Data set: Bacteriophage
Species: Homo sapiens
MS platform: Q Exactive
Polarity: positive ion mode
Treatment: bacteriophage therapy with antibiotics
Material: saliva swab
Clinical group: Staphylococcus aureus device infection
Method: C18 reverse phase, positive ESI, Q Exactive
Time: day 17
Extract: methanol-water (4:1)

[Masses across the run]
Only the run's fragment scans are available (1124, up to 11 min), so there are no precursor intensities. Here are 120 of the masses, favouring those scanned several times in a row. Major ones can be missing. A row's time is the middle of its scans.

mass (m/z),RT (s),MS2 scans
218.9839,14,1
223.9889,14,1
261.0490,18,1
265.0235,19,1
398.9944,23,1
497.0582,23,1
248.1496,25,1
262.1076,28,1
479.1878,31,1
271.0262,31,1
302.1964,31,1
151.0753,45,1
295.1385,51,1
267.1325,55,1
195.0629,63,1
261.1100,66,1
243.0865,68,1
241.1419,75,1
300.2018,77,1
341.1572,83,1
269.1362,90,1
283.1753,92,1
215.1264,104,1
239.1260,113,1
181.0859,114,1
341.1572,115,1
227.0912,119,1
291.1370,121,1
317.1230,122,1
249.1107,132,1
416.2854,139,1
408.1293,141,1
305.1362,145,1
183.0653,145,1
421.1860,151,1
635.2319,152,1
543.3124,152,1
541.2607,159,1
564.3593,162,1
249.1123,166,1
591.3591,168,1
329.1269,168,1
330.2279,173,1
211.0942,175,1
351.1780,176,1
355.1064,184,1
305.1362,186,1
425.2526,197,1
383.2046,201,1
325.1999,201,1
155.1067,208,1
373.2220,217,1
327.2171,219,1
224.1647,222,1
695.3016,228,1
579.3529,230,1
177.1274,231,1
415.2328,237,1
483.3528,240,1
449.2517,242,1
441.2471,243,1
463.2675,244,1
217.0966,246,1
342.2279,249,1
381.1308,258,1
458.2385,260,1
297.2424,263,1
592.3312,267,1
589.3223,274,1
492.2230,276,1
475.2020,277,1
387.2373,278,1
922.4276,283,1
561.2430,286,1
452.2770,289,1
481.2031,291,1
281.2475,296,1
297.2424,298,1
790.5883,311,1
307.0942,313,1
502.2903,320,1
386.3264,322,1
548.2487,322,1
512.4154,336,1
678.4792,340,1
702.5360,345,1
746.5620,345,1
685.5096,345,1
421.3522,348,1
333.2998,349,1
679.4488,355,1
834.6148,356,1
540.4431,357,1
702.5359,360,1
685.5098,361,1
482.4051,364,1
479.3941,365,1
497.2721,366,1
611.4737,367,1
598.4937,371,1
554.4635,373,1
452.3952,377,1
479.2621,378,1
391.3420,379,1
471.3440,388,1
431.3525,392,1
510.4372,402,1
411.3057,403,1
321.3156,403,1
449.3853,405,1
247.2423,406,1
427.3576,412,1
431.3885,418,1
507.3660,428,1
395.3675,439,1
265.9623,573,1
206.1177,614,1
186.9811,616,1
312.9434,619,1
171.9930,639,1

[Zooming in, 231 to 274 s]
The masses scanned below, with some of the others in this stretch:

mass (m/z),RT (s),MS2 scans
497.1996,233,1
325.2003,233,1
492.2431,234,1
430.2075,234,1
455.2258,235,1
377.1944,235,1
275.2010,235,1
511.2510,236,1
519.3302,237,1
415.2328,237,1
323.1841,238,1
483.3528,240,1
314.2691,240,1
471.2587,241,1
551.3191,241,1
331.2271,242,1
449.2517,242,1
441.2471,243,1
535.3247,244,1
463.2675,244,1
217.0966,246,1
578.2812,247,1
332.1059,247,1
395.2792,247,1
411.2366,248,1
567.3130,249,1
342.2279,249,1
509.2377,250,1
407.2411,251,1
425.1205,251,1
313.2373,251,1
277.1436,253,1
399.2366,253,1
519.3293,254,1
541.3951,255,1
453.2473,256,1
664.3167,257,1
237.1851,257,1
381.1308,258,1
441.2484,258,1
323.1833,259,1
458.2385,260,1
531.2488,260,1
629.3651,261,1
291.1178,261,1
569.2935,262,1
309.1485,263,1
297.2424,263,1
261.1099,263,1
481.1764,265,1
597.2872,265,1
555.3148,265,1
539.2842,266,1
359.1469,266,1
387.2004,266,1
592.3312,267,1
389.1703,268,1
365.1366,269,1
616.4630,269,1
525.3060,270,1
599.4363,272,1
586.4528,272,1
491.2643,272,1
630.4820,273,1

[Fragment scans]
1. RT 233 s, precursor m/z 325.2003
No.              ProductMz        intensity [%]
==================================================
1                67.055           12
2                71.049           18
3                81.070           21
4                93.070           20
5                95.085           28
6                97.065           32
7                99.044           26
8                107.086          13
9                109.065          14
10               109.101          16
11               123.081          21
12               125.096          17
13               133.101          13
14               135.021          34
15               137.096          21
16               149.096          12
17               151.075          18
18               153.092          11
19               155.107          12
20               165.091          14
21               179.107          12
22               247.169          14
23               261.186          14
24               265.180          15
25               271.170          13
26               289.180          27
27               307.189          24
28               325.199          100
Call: Precursor loses H2O to 307.189, 2 H2O to 289.180, C2H4O2 to 265.180. By mass alone: 155.107 C9H15O2+, 153.092 C9H13O2+, 149.096 C10H13O+, 137.096 C9H13O+, 133.101 C10H13+, 125.096 C8H13O+, 123.081 C8H11O+, 109.101 C8H13+, 109.065 C7H9O+, 107.086 C8H11+, 99.044 C5H7O2+, 97.065 C6H9O+, 95.085 C7H11+, 93.070 C7H9+, 81.070 C6H9+, 71.049 C4H7O+, 67.055 C5H7+.

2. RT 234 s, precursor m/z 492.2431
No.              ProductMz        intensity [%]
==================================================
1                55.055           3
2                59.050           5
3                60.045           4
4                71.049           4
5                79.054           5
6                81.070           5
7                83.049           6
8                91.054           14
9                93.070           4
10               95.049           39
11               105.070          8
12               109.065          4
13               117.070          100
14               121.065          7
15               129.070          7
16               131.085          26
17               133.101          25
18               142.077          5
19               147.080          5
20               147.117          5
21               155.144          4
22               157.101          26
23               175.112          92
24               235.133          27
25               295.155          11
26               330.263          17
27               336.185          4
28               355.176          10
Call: Ion C22H38NO11+, likely [M+NH4]+ of C22H34O11; structure open.
Peak assignments: 59.050 C3H7O+; 79.054 C6H7+; 81.070 C6H9+; 83.049 C5H7O+; 91.054 C7H7+; 95.049 C6H7O+; 105.070 C8H9+; 109.065 C7H9O+; 117.070 C9H9+; 121.065 C8H9O+; 129.070 C10H9+; 131.085 C10H11+; 133.101 C10H13+; 147.080 C10H11O+; 147.117 C11H15+; 157.101 C12H13+; 175.112 C12H15O+; 235.133 C14H19O3+; 295.155 C16H23O5+; 330.263 C18H36NO4+; 355.176 C18H27O7+

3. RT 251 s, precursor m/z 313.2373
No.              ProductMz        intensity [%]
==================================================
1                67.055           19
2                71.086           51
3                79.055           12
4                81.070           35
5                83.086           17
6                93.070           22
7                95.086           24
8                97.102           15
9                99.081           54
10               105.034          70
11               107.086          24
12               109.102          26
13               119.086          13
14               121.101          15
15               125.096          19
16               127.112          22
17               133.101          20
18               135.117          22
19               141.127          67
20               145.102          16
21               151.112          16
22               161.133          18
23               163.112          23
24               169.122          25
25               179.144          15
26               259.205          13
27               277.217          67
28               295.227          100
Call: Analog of FA 18:2;O; mass difference +15.9949, +O. That gives C18H32O4 ([M+H]+). The link is tentative.
Peak assignments: 67.055 C5H7+; 71.086 C5H11+; 79.055 C6H7+; 81.070 C6H9+; 83.086 C6H11+; 93.070 C7H9+; 95.086 C7H11+; 97.102 C7H13+; 99.081 C6H11O+; 107.086 C8H11+; 109.102 C8H13+; 119.086 C9H11+; 121.101 C9H13+; 125.096 C8H13O+; 127.112 C8H15O+; 133.101 C10H13+; 135.117 C10H15+; 145.102 C11H13+; 151.112 C10H15O+; 161.133 C12H17+; 163.112 C11H15O+; 169.122 C10H17O2+; 179.144 C12H19O+; 277.217 C18H29O2+ loss of 2 H2O; 295.227 C18H31O3+ loss of H2O

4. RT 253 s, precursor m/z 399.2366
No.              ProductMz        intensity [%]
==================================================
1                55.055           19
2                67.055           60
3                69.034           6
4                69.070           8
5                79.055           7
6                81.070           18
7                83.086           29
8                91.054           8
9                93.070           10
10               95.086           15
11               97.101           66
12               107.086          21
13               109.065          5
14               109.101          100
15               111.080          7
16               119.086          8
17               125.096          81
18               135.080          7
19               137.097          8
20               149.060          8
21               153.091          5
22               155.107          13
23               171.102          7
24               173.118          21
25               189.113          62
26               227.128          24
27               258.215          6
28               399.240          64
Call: Ion C21H35O7+, likely [M+H]+ of C21H34O7; structure open.
Peak assignments: 55.055 C4H7+; 67.055 C5H7+; 69.034 C4H5O+; 69.070 C5H9+; 79.055 C6H7+; 81.070 C6H9+; 83.086 C6H11+; 91.054 C7H7+; 93.070 C7H9+; 95.086 C7H11+; 97.101 C7H13+; 107.086 C8H11+; 109.065 C7H9O+; 109.101 C8H13+; 111.080 C7H11O+; 119.086 C9H11+; 125.096 C8H13O+; 135.080 C9H11O+; 137.097 C9H13O+; 149.060 C9H9O2+; 153.091 C9H13O2+; 155.107 C9H15O2+; 171.102 C9H15O3+; 173.118 C9H17O3+; 189.113 C9H17O4+; 227.128 C12H19O4+; 399.240 C21H35O7+ (precursor)

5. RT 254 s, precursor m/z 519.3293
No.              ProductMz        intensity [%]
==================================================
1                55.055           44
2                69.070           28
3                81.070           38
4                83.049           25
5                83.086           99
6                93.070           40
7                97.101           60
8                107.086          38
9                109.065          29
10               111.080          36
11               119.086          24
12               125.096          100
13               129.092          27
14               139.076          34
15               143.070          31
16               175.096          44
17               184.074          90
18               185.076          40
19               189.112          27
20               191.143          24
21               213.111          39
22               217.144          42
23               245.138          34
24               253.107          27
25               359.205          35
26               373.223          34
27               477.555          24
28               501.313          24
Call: By mass alone: 143.070 C7H11O3+, 139.076 C8H11O2+, 129.092 C7H13O2+, 125.096 C8H13O+, 119.086 C9H11+, 111.080 C7H11O+, 109.065 C7H9O+, 107.086 C8H11+, 97.101 C7H13+, 93.070 C7H9+, 83.086 C6H11+, 83.049 C5H7O+, 81.070 C6H9+, 69.070 C5H9+, 55.055 C4H7+. Tentative formulas, best first: C28H48NaO7+ 0.23.

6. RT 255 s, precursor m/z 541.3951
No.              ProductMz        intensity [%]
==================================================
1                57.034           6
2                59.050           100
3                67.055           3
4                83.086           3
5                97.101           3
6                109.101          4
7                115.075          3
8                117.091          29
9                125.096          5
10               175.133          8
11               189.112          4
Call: Neutral formula C27H56O10 ([M+H]+); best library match PPG (9), SMILES CC(O)COC(C)COC(C)COC(C)COC(C)COC(C)COC(C)COC(C)COC(C)CO.
Peak assignments: 57.034 C3H5O+; 59.050 C3H7O+; 115.075 C6H11O2+; 117.091 C6H13O2+; 175.133 C9H19O3+

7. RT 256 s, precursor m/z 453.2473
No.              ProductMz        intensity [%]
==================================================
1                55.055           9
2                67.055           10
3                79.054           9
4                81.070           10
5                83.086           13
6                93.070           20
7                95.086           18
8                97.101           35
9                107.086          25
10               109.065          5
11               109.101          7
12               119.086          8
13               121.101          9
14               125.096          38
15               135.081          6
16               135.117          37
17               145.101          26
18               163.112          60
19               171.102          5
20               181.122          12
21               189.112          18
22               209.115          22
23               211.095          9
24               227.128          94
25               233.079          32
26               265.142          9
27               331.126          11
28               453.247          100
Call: Possibly a dimer of the ion at 227.128. By mass alone: 171.102 C9H15O3+, 163.112 C11H15O+, 145.101 C11H13+, 135.117 C10H15+, 135.081 C9H11O+, 125.096 C8H13O+, 121.101 C9H13+, 119.086 C9H11+, 109.101 C8H13+, 109.065 C7H9O+, 107.086 C8H11+, 97.101 C7H13+, 95.086 C7H11+, 93.070 C7H9+, 83.086 C6H11+, 81.070 C6H9+, 79.054 C6H7+, 67.055 C5H7+, 55.055 C4H7+.

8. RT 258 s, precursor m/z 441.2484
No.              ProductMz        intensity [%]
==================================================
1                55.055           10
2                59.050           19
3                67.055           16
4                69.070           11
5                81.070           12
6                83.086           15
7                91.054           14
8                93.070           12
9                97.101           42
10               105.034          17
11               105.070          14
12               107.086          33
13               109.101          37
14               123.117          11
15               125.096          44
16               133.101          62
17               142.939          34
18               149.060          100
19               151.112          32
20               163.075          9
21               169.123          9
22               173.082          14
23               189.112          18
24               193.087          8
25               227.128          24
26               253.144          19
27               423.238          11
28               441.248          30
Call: Level 4: C23H37O8+.
Peak assignments: 55.055 C4H7+; 59.050 C3H7O+; 67.055 C5H7+; 69.070 C5H9+; 81.070 C6H9+; 83.086 C6H11+; 91.054 C7H7+; 93.070 C7H9+; 97.101 C7H13+; 105.034 C7H5O+; 105.070 C8H9+; 107.086 C8H11+; 109.101 C8H13+; 123.117 C9H15+; 125.096 C8H13O+; 133.101 C10H13+; 149.060 C9H9O2+; 151.112 C10H15O+; 163.075 C10H11O2+; 169.123 C10H17O2+; 173.082 C8H13O4+; 189.112 C9H17O4+; 193.087 C11H13O3+; 227.128 C12H19O4+; 253.144 C14H21O4+; 423.238 C23H35O7+ loss of H2O; 441.248 C23H37O8+ (precursor)

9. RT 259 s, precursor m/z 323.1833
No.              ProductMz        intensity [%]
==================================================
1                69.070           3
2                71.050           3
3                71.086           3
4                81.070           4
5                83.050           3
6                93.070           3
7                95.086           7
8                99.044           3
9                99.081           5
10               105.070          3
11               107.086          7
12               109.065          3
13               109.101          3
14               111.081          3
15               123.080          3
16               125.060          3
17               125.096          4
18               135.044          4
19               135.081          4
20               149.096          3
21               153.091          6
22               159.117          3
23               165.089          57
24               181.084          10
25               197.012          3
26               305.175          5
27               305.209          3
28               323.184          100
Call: By mass alone: 153.091 C9H13O2+, 149.096 C10H13O+, 125.096 C8H13O+, 123.080 C8H11O+, 111.081 C7H11O+, 109.101 C8H13+, 107.086 C8H11+, 105.070 C8H9+, 99.081 C6H11O+, 95.086 C7H11+, 83.050 C5H7O+, 81.070 C6H9+. Tentative formulas, best first: C16H28NaO5+ 0.36.

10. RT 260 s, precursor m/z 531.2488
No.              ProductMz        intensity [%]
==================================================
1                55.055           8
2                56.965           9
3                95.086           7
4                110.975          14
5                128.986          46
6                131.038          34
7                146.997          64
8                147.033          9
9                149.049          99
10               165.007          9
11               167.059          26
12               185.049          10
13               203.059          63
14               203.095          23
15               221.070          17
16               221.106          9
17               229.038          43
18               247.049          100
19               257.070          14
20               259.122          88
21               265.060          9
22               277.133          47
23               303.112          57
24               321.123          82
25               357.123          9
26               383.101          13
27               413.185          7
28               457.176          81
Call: By mass alone: 95.086 C7H11+, 55.055 C4H7+.

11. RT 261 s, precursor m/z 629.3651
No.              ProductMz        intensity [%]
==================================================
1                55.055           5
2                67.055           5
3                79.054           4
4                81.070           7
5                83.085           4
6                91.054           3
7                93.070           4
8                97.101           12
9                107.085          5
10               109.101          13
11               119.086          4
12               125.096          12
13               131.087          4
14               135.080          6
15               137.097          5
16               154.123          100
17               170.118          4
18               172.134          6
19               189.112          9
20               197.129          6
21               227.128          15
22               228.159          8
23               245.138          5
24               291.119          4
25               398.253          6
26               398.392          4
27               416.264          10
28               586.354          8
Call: Ion C31H53N2O11+, likely [M+H]+ of C31H52N2O11; structure open.
Peak assignments: 55.055 C4H7+; 67.055 C5H7+; 79.054 C6H7+; 81.070 C6H9+; 83.085 C6H11+; 93.070 C7H9+; 97.101 C7H13+; 107.085 C8H11+; 109.101 C8H13+; 119.086 C9H11+; 125.096 C8H13O+; 135.080 C9H11O+; 137.097 C9H13O+; 154.123 C9H16NO+; 170.118 C9H16NO2+; 172.134 C9H18NO2+; 189.112 C9H17O4+; 197.129 C10H17N2O2+; 227.128 C12H19O4+; 228.159 C12H22NO3+; 245.138 C12H21O5+; 291.119 C11H19N2O7+; 398.253 C21H36NO6+; 416.264 C21H38NO7+

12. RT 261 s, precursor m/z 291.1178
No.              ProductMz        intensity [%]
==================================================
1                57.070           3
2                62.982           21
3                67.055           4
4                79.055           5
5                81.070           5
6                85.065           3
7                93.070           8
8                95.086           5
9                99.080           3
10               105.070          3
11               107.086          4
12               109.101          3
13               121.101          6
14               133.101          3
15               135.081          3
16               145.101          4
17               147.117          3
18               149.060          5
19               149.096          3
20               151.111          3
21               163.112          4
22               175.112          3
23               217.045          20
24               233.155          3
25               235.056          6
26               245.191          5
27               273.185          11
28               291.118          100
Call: Precursor loses C4H8 to 235.056. By mass alone: 163.112 C11H15O+, 151.111 C10H15O+, 149.096 C10H13O+, 147.117 C11H15+, 145.101 C11H13+, 135.081 C9H11O+, 133.101 C10H13+, 121.101 C9H13+, 109.101 C8H13+, 107.086 C8H11+, 105.070 C8H9+, 99.080 C6H11O+, 95.086 C7H11+, 93.070 C7H9+, 85.065 C5H9O+, 81.070 C6H9+, 79.055 C6H7+, 67.055 C5H7+, 57.070 C4H9+.

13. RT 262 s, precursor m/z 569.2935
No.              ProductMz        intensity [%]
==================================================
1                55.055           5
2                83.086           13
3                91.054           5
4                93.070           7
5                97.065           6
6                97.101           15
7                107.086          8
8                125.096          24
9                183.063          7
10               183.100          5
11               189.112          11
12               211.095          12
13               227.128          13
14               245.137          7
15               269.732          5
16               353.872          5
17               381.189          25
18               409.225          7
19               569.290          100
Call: Tentative formulas, best first: C27H46NaO11+ 0.60. Top candidate: [M+Na]+ of C27H46O11. Under C27H46NaO11+: peaks explained: 381.189 C18H30NaO7+, 227.128 C12H19O4+, 211.095 C9H16NaO4+, 189.112 C9H17O4+, 183.100 C8H16NaO3+, 183.063 C7H12NaO4+, 125.096 C8H13O+, 107.086 C8H11+, 97.101 C7H13+, 97.065 C6H9O+, 93.070 C7H9+, 91.054 C7H7+, 83.086 C6H11+, 55.055 C4H7+.

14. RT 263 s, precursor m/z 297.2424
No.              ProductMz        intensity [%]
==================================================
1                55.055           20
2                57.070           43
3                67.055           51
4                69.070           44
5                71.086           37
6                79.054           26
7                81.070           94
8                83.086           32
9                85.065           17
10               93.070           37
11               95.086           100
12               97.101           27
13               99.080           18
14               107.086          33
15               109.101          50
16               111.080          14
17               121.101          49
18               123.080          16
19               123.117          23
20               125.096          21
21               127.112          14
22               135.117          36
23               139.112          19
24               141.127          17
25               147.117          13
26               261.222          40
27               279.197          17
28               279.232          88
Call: Tentatively the lipid FA 18:1;O2 (C18H34O4, [M+H-H2O]+).
Peak assignments: 55.055 C4H7+; 57.070 C4H9+; 67.055 C5H7+; 69.070 C5H9+; 71.086 C5H11+; 79.054 C6H7+; 81.070 C6H9+; 83.086 C6H11+; 85.065 C5H9O+; 93.070 C7H9+; 95.086 C7H11+; 97.101 C7H13+; 99.080 C6H11O+; 107.086 C8H11+; 109.101 C8H13+; 111.080 C7H11O+; 121.101 C9H13+; 123.080 C8H11O+; 123.117 C9H15+; 125.096 C8H13O+; 127.112 C8H15O+; 135.117 C10H15+; 139.112 C9H15O+; 141.127 C9H17O+; 147.117 C11H15+; 261.222 C18H29O+ loss of 2 H2O; 279.232 C18H31O2+ loss of H2O

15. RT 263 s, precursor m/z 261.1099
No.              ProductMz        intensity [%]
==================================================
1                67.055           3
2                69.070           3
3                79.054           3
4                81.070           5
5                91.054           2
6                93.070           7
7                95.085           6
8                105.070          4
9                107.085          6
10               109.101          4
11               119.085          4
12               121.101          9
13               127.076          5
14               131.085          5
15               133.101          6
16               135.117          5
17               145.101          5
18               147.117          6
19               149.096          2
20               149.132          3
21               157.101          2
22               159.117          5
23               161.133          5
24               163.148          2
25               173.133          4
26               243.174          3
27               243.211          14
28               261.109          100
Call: Ion C13H18NaO4+, likely [M+Na]+ of C13H18O4; structure open.
Peak assignments: 67.055 C5H7+; 69.070 C5H9+; 79.054 C6H7+; 81.070 C6H9+; 91.054 C7H7+; 93.070 C7H9+; 95.085 C7H11+; 105.070 C8H9+; 107.085 C8H11+; 109.101 C8H13+; 119.085 C9H11+; 121.101 C9H13+; 127.076 C7H11O2+; 131.085 C10H11+; 133.101 C10H13+; 135.117 C10H15+; 145.101 C11H13+; 147.117 C11H15+; 149.096 C10H13O+; 149.132 C11H17+; 157.101 C12H13+; 159.117 C12H15+; 261.109 C13H18NaO4+ (precursor)

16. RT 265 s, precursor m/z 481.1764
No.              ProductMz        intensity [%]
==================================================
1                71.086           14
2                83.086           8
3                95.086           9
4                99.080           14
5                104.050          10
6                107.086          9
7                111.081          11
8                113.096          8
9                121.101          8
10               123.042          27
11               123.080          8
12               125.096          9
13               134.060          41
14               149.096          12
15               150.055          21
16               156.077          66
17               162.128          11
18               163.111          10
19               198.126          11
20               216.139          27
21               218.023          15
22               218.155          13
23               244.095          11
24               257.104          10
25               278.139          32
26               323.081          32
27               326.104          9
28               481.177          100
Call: Ion C21H29N4O7S+, likely [M+H]+ of C21H28N4O7S; structure open.
Peak assignments: 71.086 C5H11+; 83.086 C6H11+; 95.086 C7H11+; 99.080 C6H11O+; 104.050 C7H6N+; 107.086 C8H11+; 111.081 C7H11O+; 113.096 C7H13O+; 121.101 C9H13+; 123.080 C8H11O+; 125.096 C8H13O+; 134.060 C8H8NO+; 149.096 C10H13O+; 150.055 C8H8NO2+; 156.077 C6H10N3O2+; 162.128 C11H16N+; 163.111 C11H15O+; 216.139 C14H18NO+; 218.155 C14H20NO+; 257.104 C13H13N4O2+; 278.139 C15H20NO4+; 323.081 C13H15N4O4S+; 326.104 C13H18N4O4S+•; 481.177 C21H29N4O7S+ (precursor)

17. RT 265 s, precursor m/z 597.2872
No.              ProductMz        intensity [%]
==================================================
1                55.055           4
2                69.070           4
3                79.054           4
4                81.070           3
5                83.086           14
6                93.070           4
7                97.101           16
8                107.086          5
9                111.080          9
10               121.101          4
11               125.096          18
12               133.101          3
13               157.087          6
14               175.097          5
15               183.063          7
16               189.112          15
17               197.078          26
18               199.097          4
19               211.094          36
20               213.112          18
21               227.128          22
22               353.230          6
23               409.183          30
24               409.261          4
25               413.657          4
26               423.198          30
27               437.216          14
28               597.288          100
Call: Tentative composition C28H46NaO12+.
Peak assignments: 55.055 C4H7+; 69.070 C5H9+; 79.054 C6H7+; 81.070 C6H9+; 83.086 C6H11+; 93.070 C7H9+; 97.101 C7H13+; 107.086 C8H11+; 111.080 C7H11O+; 121.101 C9H13+; 125.096 C8H13O+; 133.101 C10H13+; 157.087 C8H13O3+; 175.097 C8H15O4+; 183.063 C7H12NaO4+; 189.112 C9H17O4+; 197.078 C8H14NaO4+; 199.097 C10H15O4+; 211.094 C9H16NaO4+; 213.112 C11H17O4+; 227.128 C12H19O4+; 353.230 C18H34NaO5+; 409.183 C19H30NaO8+; 423.198 C20H32NaO8+; 437.216 C21H34NaO8+; 597.288 C28H46NaO12+ (precursor)

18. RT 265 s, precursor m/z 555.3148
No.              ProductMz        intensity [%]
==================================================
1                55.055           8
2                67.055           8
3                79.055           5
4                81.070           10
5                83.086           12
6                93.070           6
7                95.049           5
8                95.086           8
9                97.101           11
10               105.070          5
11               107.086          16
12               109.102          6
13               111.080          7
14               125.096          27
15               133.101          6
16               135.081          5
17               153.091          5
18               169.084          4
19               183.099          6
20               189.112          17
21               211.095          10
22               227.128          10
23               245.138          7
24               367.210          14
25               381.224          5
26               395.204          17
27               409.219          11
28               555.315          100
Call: Tentative composition C27H48NaO10+.
Peak assignments: 55.055 C4H7+; 67.055 C5H7+; 79.055 C6H7+; 81.070 C6H9+; 83.086 C6H11+; 93.070 C7H9+; 95.049 C6H7O+; 95.086 C7H11+; 97.101 C7H13+; 105.070 C8H9+; 107.086 C8H11+; 109.102 C8H13+; 111.080 C7H11O+; 125.096 C8H13O+; 133.101 C10H13+; 135.081 C9H11O+; 153.091 C9H13O2+; 169.084 C7H14NaO3+; 183.099 C8H16NaO3+; 189.112 C9H17O4+; 211.095 C9H16NaO4+; 227.128 C12H19O4+; 245.138 C12H21O5+; 367.210 C18H32NaO6+; 381.224 C19H34NaO6+; 395.204 C19H32NaO7+; 409.219 C20H34NaO7+; 555.315 C27H48NaO10+ (precursor)

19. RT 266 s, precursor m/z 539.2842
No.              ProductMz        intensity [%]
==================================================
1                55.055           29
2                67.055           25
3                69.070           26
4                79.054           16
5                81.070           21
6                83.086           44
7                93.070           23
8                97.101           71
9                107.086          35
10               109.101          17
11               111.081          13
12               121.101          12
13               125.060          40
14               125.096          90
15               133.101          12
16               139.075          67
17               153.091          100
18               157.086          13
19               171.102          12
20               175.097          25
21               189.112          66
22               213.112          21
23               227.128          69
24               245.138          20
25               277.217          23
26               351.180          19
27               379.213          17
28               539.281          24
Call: Ion formula C28H43O10+; adduct and structure open.
Peak assignments: 55.055 C4H7+; 67.055 C5H7+; 69.070 C5H9+; 79.054 C6H7+; 81.070 C6H9+; 83.086 C6H11+; 93.070 C7H9+; 97.101 C7H13+; 107.086 C8H11+; 109.101 C8H13+; 111.081 C7H11O+; 121.101 C9H13+; 125.060 C7H9O2+; 125.096 C8H13O+; 133.101 C10H13+; 139.075 C8H11O2+; 153.091 C9H13O2+; 157.086 C8H13O3+; 171.102 C9H15O3+; 175.097 C8H15O4+; 189.112 C9H17O4+; 213.112 C11H17O4+; 227.128 C12H19O4+; 245.138 C12H21O5+; 277.217 C18H29O2+; 351.180 C19H27O6+; 379.213 C21H31O6+; 539.281 C28H43O10+ (precursor)

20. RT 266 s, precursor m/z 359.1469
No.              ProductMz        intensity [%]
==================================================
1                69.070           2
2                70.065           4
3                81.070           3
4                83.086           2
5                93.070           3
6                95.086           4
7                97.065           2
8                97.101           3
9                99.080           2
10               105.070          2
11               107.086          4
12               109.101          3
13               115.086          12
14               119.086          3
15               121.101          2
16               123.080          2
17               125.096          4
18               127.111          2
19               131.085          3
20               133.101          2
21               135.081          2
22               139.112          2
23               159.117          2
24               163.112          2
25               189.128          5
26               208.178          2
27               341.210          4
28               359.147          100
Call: By mass alone: 163.112 C11H15O+, 159.117 C12H15+, 139.112 C9H15O+, 135.081 C9H11O+, 133.101 C10H13+, 131.085 C10H11+, 127.111 C8H15O+, 125.096 C8H13O+, 123.080 C8H11O+, 121.101 C9H13+, 119.086 C9H11+, 115.086 C5H11N2O+, 109.101 C8H13+, 107.086 C8H11+, 105.070 C8H9+, 99.080 C6H11O+, 97.101 C7H13+, 97.065 C6H9O+, 95.086 C7H11+, 93.070 C7H9+, 83.086 C6H11+, 81.070 C6H9+, 70.065 C4H8N+, 69.070 C5H9+. Possible markers: 70.065 (proline immonium).

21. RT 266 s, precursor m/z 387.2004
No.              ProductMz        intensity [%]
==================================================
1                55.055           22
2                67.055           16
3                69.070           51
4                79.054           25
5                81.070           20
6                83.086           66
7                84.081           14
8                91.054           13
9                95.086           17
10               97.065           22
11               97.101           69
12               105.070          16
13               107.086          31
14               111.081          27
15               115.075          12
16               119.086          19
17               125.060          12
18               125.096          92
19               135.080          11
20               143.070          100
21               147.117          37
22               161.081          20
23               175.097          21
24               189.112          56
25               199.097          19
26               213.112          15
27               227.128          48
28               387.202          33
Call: By mass alone: 161.081 C7H13O4+, 147.117 C11H15+, 143.070 C7H11O3+, 135.080 C9H11O+, 125.096 C8H13O+, 125.060 C7H9O2+, 119.086 C9H11+, 115.075 C6H11O2+, 111.081 C7H11O+, 107.086 C8H11+, 105.070 C8H9+, 97.101 C7H13+, 97.065 C6H9O+, 95.086 C7H11+, 91.054 C7H7+, 84.081 C5H10N+, 83.086 C6H11+, 81.070 C6H9+, 79.054 C6H7+, 69.070 C5H9+, 67.055 C5H7+, 55.055 C4H7+.

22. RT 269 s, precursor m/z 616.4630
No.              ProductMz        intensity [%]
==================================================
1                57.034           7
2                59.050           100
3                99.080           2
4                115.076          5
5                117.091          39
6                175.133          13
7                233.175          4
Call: Likely PPG (10), CC(O)COC(C)COC(C)COC(C)COC(C)COC(C)COC(C)COC(C)COC(C)COC(C)CO (C30H62O11, [M+NH4]+).
Peak assignments: 57.034 C3H5O+; 59.050 C3H7O+; 115.076 C6H11O2+; 117.091 C6H13O2+; 175.133 C9H19O3+; 233.175 C12H25O4+
Possible structures for C30H62O11 [M+NH4]+ (probability): PPG (10), CC(O)COC(C)COC(C)COC(C)COC(C)COC(C)COC(C)COC(C)COC(C)COC(C)CO, p=0.81; CC(O)COC(C)COC(C)COC(C)COC(C)COCC(C)OCC(C)OCC(C)OCC(C)OCC(C)O, p=0.06; other, p=0.13

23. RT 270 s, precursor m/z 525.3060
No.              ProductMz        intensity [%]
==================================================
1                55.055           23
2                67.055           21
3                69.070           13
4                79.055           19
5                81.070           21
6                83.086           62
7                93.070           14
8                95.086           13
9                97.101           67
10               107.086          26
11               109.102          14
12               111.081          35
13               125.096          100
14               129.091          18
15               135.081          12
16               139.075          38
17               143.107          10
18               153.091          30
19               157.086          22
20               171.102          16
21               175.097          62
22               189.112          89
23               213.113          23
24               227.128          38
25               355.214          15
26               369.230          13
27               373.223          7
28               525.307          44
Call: Tentative composition C28H45O9+. Another ion of the same compound would help confirm this.
Peak assignments: 55.055 C4H7+; 67.055 C5H7+; 69.070 C5H9+; 79.055 C6H7+; 81.070 C6H9+; 83.086 C6H11+; 93.070 C7H9+; 95.086 C7H11+; 97.101 C7H13+; 107.086 C8H11+; 109.102 C8H13+; 111.081 C7H11O+; 125.096 C8H13O+; 129.091 C7H13O2+; 135.081 C9H11O+; 139.075 C8H11O2+; 143.107 C8H15O2+; 153.091 C9H13O2+; 157.086 C8H13O3+; 171.102 C9H15O3+; 175.097 C8H15O4+; 189.112 C9H17O4+; 213.113 C11H17O4+; 227.128 C12H19O4+; 373.223 C19H33O7+; 525.307 C28H45O9+ (precursor)

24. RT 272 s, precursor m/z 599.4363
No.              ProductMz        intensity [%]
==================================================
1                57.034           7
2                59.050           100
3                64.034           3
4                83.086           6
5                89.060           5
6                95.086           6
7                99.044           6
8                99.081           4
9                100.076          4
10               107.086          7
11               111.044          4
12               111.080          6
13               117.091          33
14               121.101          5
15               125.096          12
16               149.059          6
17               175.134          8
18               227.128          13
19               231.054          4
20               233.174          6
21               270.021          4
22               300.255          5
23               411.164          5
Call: Comes out with scan 22, and together they fit one molecule, C30H62O11, as [M+NH4]+ there and [M+H]+ here. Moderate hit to PPG (10), CC(O)COC(C)COC(C)COC(C)COC(C)COC(C)COC(C)COC(C)COC(C)COC(C)CO; C30H62O11 as [M+H]+. The formula is firmer than the structure.
Peak assignments: 57.034 C3H5O+; 59.050 C3H7O+; 99.081 C6H11O+; 117.091 C6H13O2+; 175.134 C9H19O3+; 233.174 C12H25O4+

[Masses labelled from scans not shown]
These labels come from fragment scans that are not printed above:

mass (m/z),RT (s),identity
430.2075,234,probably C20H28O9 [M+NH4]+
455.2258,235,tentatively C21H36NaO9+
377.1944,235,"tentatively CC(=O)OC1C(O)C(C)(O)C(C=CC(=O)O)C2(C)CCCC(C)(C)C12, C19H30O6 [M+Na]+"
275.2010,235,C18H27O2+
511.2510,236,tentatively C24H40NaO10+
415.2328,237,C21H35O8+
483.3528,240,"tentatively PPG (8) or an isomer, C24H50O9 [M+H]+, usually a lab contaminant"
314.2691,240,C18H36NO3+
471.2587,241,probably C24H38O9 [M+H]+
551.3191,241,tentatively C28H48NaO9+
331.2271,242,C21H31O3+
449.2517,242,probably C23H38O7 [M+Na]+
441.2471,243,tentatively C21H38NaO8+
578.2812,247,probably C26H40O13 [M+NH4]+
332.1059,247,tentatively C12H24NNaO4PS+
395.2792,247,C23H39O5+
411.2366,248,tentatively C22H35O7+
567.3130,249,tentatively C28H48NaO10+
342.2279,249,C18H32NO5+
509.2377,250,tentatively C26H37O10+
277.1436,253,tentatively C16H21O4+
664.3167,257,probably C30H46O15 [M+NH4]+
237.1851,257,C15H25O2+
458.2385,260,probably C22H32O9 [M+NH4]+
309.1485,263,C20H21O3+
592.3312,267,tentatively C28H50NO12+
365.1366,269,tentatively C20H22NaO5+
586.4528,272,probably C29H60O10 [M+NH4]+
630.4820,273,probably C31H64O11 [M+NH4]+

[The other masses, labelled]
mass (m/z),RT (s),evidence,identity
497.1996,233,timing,probably [M+Na]+ of the molecule that gives 492.2431 (C22H34O11)
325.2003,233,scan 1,unknown
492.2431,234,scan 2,probably C22H34O11 [M+NH4]+
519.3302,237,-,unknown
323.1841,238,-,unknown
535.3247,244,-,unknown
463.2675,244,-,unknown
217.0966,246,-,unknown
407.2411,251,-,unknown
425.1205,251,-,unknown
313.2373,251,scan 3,probably C18H32O4 [M+H]+
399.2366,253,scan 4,probably C21H34O7 [M+H]+
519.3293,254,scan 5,unknown
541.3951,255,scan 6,"putatively PPG (9), C27H56O10 [M+H]+, usually a lab contaminant"
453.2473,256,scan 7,unknown
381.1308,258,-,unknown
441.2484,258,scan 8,C23H37O8+
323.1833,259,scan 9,unknown
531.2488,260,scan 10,unknown
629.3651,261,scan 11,probably C31H52N2O11 [M+H]+
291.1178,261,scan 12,unknown
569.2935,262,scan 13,unknown
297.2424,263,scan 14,"tentatively FA 18:1;O2, C18H34O4 [M+H-H2O]+"
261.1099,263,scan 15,probably C13H18O4 [M+Na]+
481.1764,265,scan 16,probably C21H28N4O7S [M+H]+
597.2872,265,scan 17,tentatively C28H46NaO12+
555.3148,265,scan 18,tentatively C27H48NaO10+
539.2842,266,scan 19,C28H43O10+
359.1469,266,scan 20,unknown
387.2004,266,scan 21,unknown
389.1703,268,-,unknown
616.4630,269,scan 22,"likely PPG (10), C30H62O11 [M+NH4]+, usually a lab contaminant"
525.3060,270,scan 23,tentatively C28H45O9+
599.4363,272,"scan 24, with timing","probably [M+H]+ of the molecule that gives 616.4630 (likely PPG (10)), usually a lab contaminant"
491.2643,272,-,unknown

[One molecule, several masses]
- At 234 s, 2 masses probably come from one molecule, C22H34O11: 492.2431 [M+NH4]+ and 497.1996 [M+Na]+.
- At 269 s, 2 masses probably come from one molecule, likely PPG (10) (C30H62O11), usually a lab contaminant: 616.4630 [M+NH4]+ and 599.4363 [M+H]+.